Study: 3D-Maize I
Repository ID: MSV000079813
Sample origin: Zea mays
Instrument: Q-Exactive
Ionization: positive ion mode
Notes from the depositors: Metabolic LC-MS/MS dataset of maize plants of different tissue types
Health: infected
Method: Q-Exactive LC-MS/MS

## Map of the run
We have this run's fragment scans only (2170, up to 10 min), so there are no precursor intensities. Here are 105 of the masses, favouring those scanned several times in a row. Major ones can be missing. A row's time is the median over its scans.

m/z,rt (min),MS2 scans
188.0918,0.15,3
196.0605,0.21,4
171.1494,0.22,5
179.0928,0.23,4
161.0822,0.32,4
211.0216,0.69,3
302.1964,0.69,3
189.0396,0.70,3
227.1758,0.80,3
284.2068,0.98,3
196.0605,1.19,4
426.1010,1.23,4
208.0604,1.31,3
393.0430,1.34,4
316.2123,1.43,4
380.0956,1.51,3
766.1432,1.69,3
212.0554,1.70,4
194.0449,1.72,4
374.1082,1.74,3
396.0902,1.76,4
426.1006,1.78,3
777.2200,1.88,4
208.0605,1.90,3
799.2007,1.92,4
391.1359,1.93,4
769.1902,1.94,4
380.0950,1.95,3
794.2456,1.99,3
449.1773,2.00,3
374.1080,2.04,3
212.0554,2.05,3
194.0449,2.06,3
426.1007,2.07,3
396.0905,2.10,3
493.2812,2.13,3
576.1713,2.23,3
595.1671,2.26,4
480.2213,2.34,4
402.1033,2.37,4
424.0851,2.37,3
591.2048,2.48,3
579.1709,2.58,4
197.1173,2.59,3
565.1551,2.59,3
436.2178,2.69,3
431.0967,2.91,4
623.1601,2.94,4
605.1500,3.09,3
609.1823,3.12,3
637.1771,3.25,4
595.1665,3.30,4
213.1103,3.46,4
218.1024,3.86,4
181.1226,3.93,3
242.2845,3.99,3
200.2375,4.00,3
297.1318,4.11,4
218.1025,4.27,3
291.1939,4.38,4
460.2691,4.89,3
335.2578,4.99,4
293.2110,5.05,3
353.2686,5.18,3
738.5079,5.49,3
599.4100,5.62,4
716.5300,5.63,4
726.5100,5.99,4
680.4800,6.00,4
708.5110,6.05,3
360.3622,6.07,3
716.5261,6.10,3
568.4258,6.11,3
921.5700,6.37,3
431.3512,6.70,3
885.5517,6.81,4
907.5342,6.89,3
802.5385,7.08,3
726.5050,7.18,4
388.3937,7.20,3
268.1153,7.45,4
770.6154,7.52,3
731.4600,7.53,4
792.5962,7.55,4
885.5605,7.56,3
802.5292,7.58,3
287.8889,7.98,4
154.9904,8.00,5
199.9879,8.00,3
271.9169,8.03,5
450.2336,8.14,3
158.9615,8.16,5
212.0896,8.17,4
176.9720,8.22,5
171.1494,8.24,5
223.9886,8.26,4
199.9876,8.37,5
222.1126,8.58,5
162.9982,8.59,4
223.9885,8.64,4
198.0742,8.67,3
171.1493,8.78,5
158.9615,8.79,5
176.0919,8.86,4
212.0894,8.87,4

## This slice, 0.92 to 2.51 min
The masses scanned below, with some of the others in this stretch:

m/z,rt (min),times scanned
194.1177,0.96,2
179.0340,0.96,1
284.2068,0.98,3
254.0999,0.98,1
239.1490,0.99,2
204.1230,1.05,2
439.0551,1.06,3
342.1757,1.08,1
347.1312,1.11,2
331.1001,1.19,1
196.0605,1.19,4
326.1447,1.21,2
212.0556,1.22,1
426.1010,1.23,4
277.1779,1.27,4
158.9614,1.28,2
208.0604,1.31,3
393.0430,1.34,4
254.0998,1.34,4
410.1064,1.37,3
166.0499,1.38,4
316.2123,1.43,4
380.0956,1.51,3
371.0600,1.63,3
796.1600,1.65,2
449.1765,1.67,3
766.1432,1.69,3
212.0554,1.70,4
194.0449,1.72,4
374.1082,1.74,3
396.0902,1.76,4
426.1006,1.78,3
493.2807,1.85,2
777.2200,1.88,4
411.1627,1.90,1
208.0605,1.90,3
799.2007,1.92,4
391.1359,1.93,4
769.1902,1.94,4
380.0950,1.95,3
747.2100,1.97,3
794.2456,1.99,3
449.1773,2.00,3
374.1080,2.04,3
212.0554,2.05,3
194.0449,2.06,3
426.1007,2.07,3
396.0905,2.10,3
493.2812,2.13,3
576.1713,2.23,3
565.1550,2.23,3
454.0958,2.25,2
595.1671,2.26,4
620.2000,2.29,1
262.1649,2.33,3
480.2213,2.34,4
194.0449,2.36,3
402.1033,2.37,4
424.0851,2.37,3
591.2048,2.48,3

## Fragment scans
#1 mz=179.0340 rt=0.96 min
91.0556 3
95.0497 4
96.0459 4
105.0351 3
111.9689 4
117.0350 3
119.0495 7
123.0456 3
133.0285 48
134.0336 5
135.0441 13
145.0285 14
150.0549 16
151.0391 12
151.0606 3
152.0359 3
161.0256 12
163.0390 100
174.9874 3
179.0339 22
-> C9H7O4+; most likely C9H6O4 as [M+H]+. No structure assigned.

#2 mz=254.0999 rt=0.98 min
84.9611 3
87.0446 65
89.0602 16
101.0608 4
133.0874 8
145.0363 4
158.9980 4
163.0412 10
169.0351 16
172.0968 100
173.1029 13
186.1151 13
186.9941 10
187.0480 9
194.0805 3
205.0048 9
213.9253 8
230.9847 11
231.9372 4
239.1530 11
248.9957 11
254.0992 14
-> C10H17NNaO5+; most likely C10H17NO5 as [M+Na]+. No structure assigned.
Chance of each structure for C10H17NO5 [M+Na]+:
- 2-[acetyl(2-acetyloxyethyl)amino]ethyl acetate, CC(=O)OCCN(CCOC(C)=O)C(C)=O (45%)
- not listed (55%)
Annotated peaks:
- 87.0446 C4H7O2+
- 89.0602 C4H9O2+
- 172.0968 C8H14NO3+ (C2H3NaO2 lost)
- 254.0992 C10H17NNaO5+ (precursor)

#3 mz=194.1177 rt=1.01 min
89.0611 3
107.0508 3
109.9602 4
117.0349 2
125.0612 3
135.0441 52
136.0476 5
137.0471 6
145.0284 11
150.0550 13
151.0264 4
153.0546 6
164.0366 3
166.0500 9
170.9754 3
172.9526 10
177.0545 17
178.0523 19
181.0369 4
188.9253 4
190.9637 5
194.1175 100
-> Ion formula probably C11H16NO2+.

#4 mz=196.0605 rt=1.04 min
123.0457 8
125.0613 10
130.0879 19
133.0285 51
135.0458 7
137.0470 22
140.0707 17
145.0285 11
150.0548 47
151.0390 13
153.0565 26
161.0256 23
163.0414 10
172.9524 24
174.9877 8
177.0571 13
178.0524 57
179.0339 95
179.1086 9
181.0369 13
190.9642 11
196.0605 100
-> C9H10NO4+; most likely C9H9NO4 as [M+H]+. No structure assigned.
Annotated peaks:
- 133.0285 C8H5O2+ (CH5NO2 lost)
- 137.0470 C7H7NO2+•
- 140.0707 C7H10NO2+ (C2O2 lost)
- 150.0548 C8H8NO2+ (CH2O2 lost)
- 151.0390 C8H7O3+ (CH3NO lost)
- 179.0339 C9H7O4+ (NH3 lost)
- 196.0605 C9H10NO4+ (precursor)

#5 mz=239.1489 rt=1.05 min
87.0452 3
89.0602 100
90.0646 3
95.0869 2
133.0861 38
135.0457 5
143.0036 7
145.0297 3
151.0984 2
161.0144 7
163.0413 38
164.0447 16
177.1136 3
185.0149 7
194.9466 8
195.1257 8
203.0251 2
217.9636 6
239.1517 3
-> Tentatively pentaethylene glycol, OCCOCCOCCOCCOCCO or a related isomer (C10H22O6, [M+H]+).
Chance of each structure for C10H22O6 [M+H]+:
- pentaethylene glycol, OCCOCCOCCOCCOCCO (43%)
- not listed (57%)
Annotated peaks:
- 89.0602 C4H9O2+
- 133.0861 C6H13O3+
- 239.1517 C10H23O6+ (precursor)

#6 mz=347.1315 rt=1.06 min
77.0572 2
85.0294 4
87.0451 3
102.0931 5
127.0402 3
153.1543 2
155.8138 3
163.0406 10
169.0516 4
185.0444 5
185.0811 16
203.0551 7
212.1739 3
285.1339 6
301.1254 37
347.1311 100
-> C13H24NaO9+; most likely C13H24O9 as [M+Na]+. No structure assigned.
Annotated peaks:
- 85.0294 C4H5O2+
- 87.0451 C4H7O2+
- 127.0402 C6H7O3+
- 185.0444 C8H9O5+
- 185.0811 C9H13O4+
- 203.0551 C8H11O6+
- 301.1254 C12H22NaO7+ (CH2O2 lost)
- 347.1311 C13H24NaO9+ (precursor)

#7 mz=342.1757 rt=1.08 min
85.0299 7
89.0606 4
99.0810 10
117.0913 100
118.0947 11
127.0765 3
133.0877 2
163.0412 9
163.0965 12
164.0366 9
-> Appears at about the same time as scan 6, and the two masses fit one molecule, C13H24O9, as [M+Na]+ there and [M+NH4]+ here. That would make the ion C13H28NO9+.
Annotated peaks:
- 89.0606 C4H9O2+
- 99.0810 C6H11O+
- 117.0913 C6H13O2+
- 163.0965 C7H15O4+

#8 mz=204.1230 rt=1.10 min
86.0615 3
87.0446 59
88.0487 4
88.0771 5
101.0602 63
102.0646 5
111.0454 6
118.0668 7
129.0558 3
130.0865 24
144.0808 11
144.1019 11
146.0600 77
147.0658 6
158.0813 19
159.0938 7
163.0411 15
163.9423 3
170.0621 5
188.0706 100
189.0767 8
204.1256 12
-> Ion formula probably C9H18NO4+. Much of the strong signal is not assigned to this ion.

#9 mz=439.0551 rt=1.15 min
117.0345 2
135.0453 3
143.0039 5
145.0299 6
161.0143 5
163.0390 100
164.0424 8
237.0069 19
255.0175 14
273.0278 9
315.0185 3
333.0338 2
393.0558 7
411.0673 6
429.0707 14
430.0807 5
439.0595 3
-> Reads as calcium adduct ion (CaC17H19O11+).

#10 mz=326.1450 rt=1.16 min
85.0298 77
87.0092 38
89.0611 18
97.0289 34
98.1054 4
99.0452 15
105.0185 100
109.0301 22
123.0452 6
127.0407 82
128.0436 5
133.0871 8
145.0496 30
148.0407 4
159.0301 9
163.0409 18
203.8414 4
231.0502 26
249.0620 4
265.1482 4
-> Composition C12H24NO9+; not identified further. This scan alone may not settle the call.

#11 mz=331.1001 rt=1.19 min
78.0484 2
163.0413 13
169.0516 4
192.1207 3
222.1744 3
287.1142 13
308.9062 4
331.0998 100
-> Composition C12H20NaO9+; not identified further. This scan alone may not settle the call.

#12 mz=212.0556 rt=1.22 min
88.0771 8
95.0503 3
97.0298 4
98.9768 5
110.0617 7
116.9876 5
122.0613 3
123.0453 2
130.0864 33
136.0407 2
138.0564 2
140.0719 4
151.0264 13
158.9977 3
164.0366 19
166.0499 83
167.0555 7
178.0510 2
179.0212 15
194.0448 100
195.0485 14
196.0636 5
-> Tentatively DIMBOA, COc1ccc2c(c1)OC(O)C(=O)N2O (C9H9NO5, [M+H]+). This scan alone may not settle the call.
Chance of each structure for C9H9NO5 [M+H]+:
- DIMBOA, COc1ccc2c(c1)OC(O)C(=O)N2O (52%)
- N-hydroxy-N-(2-hydroxy-4-methoxyphenyl)-2-oxoacetamide, COc1ccc(N(O)C(=O)C=O)c(O)c1 (4%)
- not listed (44%)
Annotated peaks:
- 140.0719 C7H10NO2+ (C2O3 lost)
- 151.0264 C7H5NO3+•
- 166.0499 C8H8NO3+ (CH2O2 lost)
- 179.0212 C8H5NO4+•
- 194.0448 C9H8NO4+ (H2O lost)

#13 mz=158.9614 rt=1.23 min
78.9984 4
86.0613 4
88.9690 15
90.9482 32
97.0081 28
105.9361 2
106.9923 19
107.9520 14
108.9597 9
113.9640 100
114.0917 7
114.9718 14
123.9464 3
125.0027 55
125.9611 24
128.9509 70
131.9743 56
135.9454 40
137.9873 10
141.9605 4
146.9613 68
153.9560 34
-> Reads as salt cluster ion.

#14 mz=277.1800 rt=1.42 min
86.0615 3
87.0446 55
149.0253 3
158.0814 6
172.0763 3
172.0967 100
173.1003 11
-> Ion formula probably C17H25O3+. This scan alone may not settle the call. Much of the strong signal is not assigned to this ion.

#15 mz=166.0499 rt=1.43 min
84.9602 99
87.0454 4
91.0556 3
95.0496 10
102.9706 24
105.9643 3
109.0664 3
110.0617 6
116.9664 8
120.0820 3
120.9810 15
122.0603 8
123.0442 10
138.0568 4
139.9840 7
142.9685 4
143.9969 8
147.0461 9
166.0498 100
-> Reads as calcium adduct ion (CaC2H12N3O3+).

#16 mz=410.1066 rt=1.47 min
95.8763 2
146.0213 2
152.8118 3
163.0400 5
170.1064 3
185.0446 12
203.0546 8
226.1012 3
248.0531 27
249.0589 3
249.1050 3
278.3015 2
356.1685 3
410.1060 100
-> Ion formula probably C16H21NNaO10+. May be an in-source fragment.
Annotated peaks:
- 146.0213 C6H5NNaO2+
- 163.0400 C9H7O3+
- 185.0446 C8H9O5+
- 203.0546 C8H11O6+
- 248.0531 C10H11NNaO5+
- 410.1060 C16H21NNaO10+ (precursor)

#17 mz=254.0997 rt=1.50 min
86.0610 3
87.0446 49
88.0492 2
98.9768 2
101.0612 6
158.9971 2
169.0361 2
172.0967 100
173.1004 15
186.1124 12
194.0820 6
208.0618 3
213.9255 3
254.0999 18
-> Tentatively 2-[acetyl(2-acetyloxyethyl)amino]ethyl acetate, CC(=O)OCCN(CCOC(C)=O)C(C)=O (C10H17NO5, [M+Na]+). Class: Carboxylic acids and derivatives.
Chance of each structure for C10H17NO5 [M+Na]+:
- 2-[acetyl(2-acetyloxyethyl)amino]ethyl acetate, CC(=O)OCCN(CCOC(C)=O)C(C)=O (64%)
- not listed (36%)
Annotated peaks:
- 87.0446 C4H7O2+
- 172.0967 C8H14NO3+ (C2H3NaO2 lost)
- 186.1124 C9H16NO3+ (CHNaO2 lost)
- 194.0820 C10H12NO3+
- 254.0999 C10H17NNaO5+ (precursor)

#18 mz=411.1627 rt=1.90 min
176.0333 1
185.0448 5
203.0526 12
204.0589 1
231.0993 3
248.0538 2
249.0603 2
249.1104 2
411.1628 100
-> C18H28NaO9+; most likely C18H28O9 as [M+Na]+. No structure assigned.
Annotated peaks:
- 185.0448 C8H9O5+
- 203.0526 C6H12NaO6+
- 231.0993 C12H16NaO3+
- 248.0538 C9H12O8+•
- 249.0603 C9H13O8+
- 249.1104 C12H18NaO4+
- 411.1628 C18H28NaO9+ (precursor)

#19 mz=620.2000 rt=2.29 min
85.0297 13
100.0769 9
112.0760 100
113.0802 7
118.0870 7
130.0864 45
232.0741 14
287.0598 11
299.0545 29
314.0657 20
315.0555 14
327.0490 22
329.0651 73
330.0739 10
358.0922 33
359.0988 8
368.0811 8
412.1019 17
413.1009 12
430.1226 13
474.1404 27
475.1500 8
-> C29H34NO14+; most likely C29H33NO14 as [M+H]+. No structure assigned.
Annotated peaks:
- 112.0760 C6H10NO+
- 118.0870 C5H12NO2+
- 130.0864 C6H12NO2+
- 232.0741 C13H12O4+•
- 299.0545 C16H11O6+
- 314.0657 C16H12NO6+
- 315.0555 C9H15O12+
- 329.0651 C17H13O7+
- 358.0922 C18H16NO7+
- 359.0988 C15H19O10+
- 412.1019 C21H18NO8+
- 474.1404 C23H24NO10+

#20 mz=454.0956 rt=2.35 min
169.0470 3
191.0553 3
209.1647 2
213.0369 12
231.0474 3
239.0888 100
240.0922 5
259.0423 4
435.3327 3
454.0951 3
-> C17H21NNaO12+; most likely C17H21NO12 as [M+Na]+. No structure assigned. Another ion of the same compound would help confirm this.
Annotated peaks:
- 213.0369 C7H10NaO6+
- 239.0888 C10H16NaO5+
- 454.0951 C17H21NNaO12+ (precursor)

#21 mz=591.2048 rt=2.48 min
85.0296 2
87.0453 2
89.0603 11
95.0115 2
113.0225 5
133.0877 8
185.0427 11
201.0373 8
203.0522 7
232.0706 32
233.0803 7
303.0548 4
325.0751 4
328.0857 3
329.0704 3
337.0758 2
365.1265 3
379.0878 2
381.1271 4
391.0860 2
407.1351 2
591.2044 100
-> C27H36NaO13+; most likely C27H36O13 as [M+Na]+. No structure assigned.
Chance of each structure for C27H36O13 [M+Na]+:
- Citrusin B, COc1cc(C(O)C(CO)Oc2c(OC)cc(C=CCO)cc2OC)ccc1OC1OC(CO)C(O)C(O)C1O (6%)
- COc1cc(C(O)C(COC2OC(CO)C(O)C(O)C2O)Oc2c(OC)cc(C=CCO)cc2OC)ccc1O (5%)
- Guaiacylglycerol beta-sinapyl ether 7-O-glucoside, COc1cc(C(OC2OC(CO)C(O)C(O)C2O)C(CO)Oc2c(OC)cc(C=CCO)cc2OC)ccc1O (5%)
- not listed (84%)
Annotated peaks:
- 89.0603 C4H9O2+
- 95.0115 C3H4NaO2+
- 185.0427 C6H10NaO5+
- 201.0373 C6H10NaO6+
- 203.0522 C6H12NaO6+
- 232.0706 C11H13NaO4+•
- 233.0803 C13H13O4+
- 325.0751 C9H18NaO11+
- 329.0704 C8H18NaO12+
- 379.0878 C14H19O12+
- 391.0860 C13H20NaO12+
- 407.1351 C20H23O9+
- 591.2044 C27H36NaO13+ (precursor)

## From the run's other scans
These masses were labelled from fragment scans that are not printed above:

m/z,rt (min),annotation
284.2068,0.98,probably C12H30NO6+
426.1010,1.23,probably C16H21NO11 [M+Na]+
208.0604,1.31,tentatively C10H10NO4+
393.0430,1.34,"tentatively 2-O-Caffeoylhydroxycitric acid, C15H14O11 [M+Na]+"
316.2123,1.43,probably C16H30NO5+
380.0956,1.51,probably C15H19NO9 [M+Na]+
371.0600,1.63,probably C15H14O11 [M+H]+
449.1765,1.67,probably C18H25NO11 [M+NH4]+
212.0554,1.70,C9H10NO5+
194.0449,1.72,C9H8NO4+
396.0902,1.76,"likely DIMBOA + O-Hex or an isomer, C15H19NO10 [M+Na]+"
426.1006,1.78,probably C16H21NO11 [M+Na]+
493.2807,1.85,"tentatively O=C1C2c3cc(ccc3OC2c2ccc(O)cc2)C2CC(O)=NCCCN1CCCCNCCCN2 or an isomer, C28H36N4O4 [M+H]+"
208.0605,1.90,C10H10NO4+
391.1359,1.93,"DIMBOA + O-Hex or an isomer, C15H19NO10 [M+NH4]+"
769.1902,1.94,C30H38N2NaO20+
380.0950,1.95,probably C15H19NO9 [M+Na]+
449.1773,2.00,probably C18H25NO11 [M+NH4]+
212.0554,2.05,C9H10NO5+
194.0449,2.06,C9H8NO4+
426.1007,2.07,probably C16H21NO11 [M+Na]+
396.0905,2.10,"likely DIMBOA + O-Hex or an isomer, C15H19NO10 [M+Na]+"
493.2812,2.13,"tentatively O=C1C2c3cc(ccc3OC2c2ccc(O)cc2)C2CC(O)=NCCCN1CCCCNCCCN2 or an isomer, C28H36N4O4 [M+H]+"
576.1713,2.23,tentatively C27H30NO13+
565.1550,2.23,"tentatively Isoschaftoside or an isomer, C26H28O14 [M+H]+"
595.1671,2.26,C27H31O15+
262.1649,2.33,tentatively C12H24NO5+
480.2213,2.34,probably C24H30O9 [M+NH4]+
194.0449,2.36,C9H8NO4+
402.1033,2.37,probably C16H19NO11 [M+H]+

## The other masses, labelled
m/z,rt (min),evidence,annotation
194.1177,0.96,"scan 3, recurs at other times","tentatively C11H16NO2+ (perhaps background, or a peak's tail)"
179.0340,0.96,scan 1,probably C9H6O4 [M+H]+
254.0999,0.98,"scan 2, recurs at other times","probably C10H17NO5 [M+Na]+ (perhaps background, or a peak's tail)"
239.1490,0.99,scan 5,"tentatively pentaethylene glycol or an isomer, C10H22O6 [M+H]+, usually a lab contaminant"
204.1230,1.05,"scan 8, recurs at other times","tentatively C9H18NO4+ (the spectrum may be mixed) (perhaps background, or a peak's tail)"
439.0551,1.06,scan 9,probably a calcium adduct ion
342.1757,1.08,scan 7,probably C13H24O9 [M+NH4]+
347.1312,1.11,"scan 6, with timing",probably [M+Na]+ of the molecule that gives 342.1757 (C13H24O9)
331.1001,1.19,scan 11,probably C12H20NaO9+
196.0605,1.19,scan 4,probably C9H9NO4 [M+H]+
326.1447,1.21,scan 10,probably C12H24NO9+
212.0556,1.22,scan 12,"tentatively DIMBOA, C9H9NO5 [M+H]+"
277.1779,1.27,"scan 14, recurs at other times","tentatively C17H25O3+ (the spectrum may be mixed) (perhaps background, or a peak's tail)"
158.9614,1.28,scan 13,probably a salt cluster ion
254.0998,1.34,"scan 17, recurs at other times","tentatively 2-[acetyl(2-acetyloxyethyl)amino]ethyl acetate, C10H17NO5 [M+Na]+, usually a lab contaminant (perhaps background, or a peak's tail)"
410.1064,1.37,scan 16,tentatively C16H21NNaO10+
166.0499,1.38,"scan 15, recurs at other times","probably a calcium adduct ion (perhaps background, or a peak's tail)"
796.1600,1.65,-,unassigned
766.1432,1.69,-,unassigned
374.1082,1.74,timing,probably [M+H]+ of the molecule that gives 396.0902 (likely DIMBOA + O-Hex or an isomer)
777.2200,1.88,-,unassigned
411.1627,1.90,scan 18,probably C18H28O9 [M+Na]+
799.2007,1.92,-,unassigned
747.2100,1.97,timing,probably [2M+H]+ of the molecule that gives 391.1359 (DIMBOA + O-Hex or an isomer)
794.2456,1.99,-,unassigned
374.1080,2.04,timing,probably [M+H]+ of the molecule that gives 396.0905 (likely DIMBOA + O-Hex or an isomer)
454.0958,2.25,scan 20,probably C17H21NO12 [M+Na]+
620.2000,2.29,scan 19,probably C29H33NO14 [M+H]+
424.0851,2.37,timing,probably [M+Na]+ of the molecule that gives 402.1033 (C16H19NO11)
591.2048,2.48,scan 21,probably C27H36O13 [M+Na]+

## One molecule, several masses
- At 1.08 min, 2 masses probably come from one molecule, C13H24O9: 342.1757 [M+NH4]+ and 347.1312 [M+Na]+.
- At 1.76 min, 2 masses probably come from one molecule, likely DIMBOA + O-Hex or an isomer (C15H19NO10): 396.0902 [M+Na]+ and 374.1082 [M+H]+.
- At 1.93 min, 2 masses probably come from one molecule, DIMBOA + O-Hex or an isomer (C15H19NO10): 391.1359 [M+NH4]+ and 747.2100 [2M+H]+.
- At 2.10 min, 2 masses probably come from one molecule, likely DIMBOA + O-Hex or an isomer (C15H19NO10): 396.0905 [M+Na]+ and 374.1080 [M+H]+.
- At 2.37 min, 2 masses probably come from one molecule, C16H19NO11: 402.1033 [M+H]+ and 424.0851 [M+Na]+.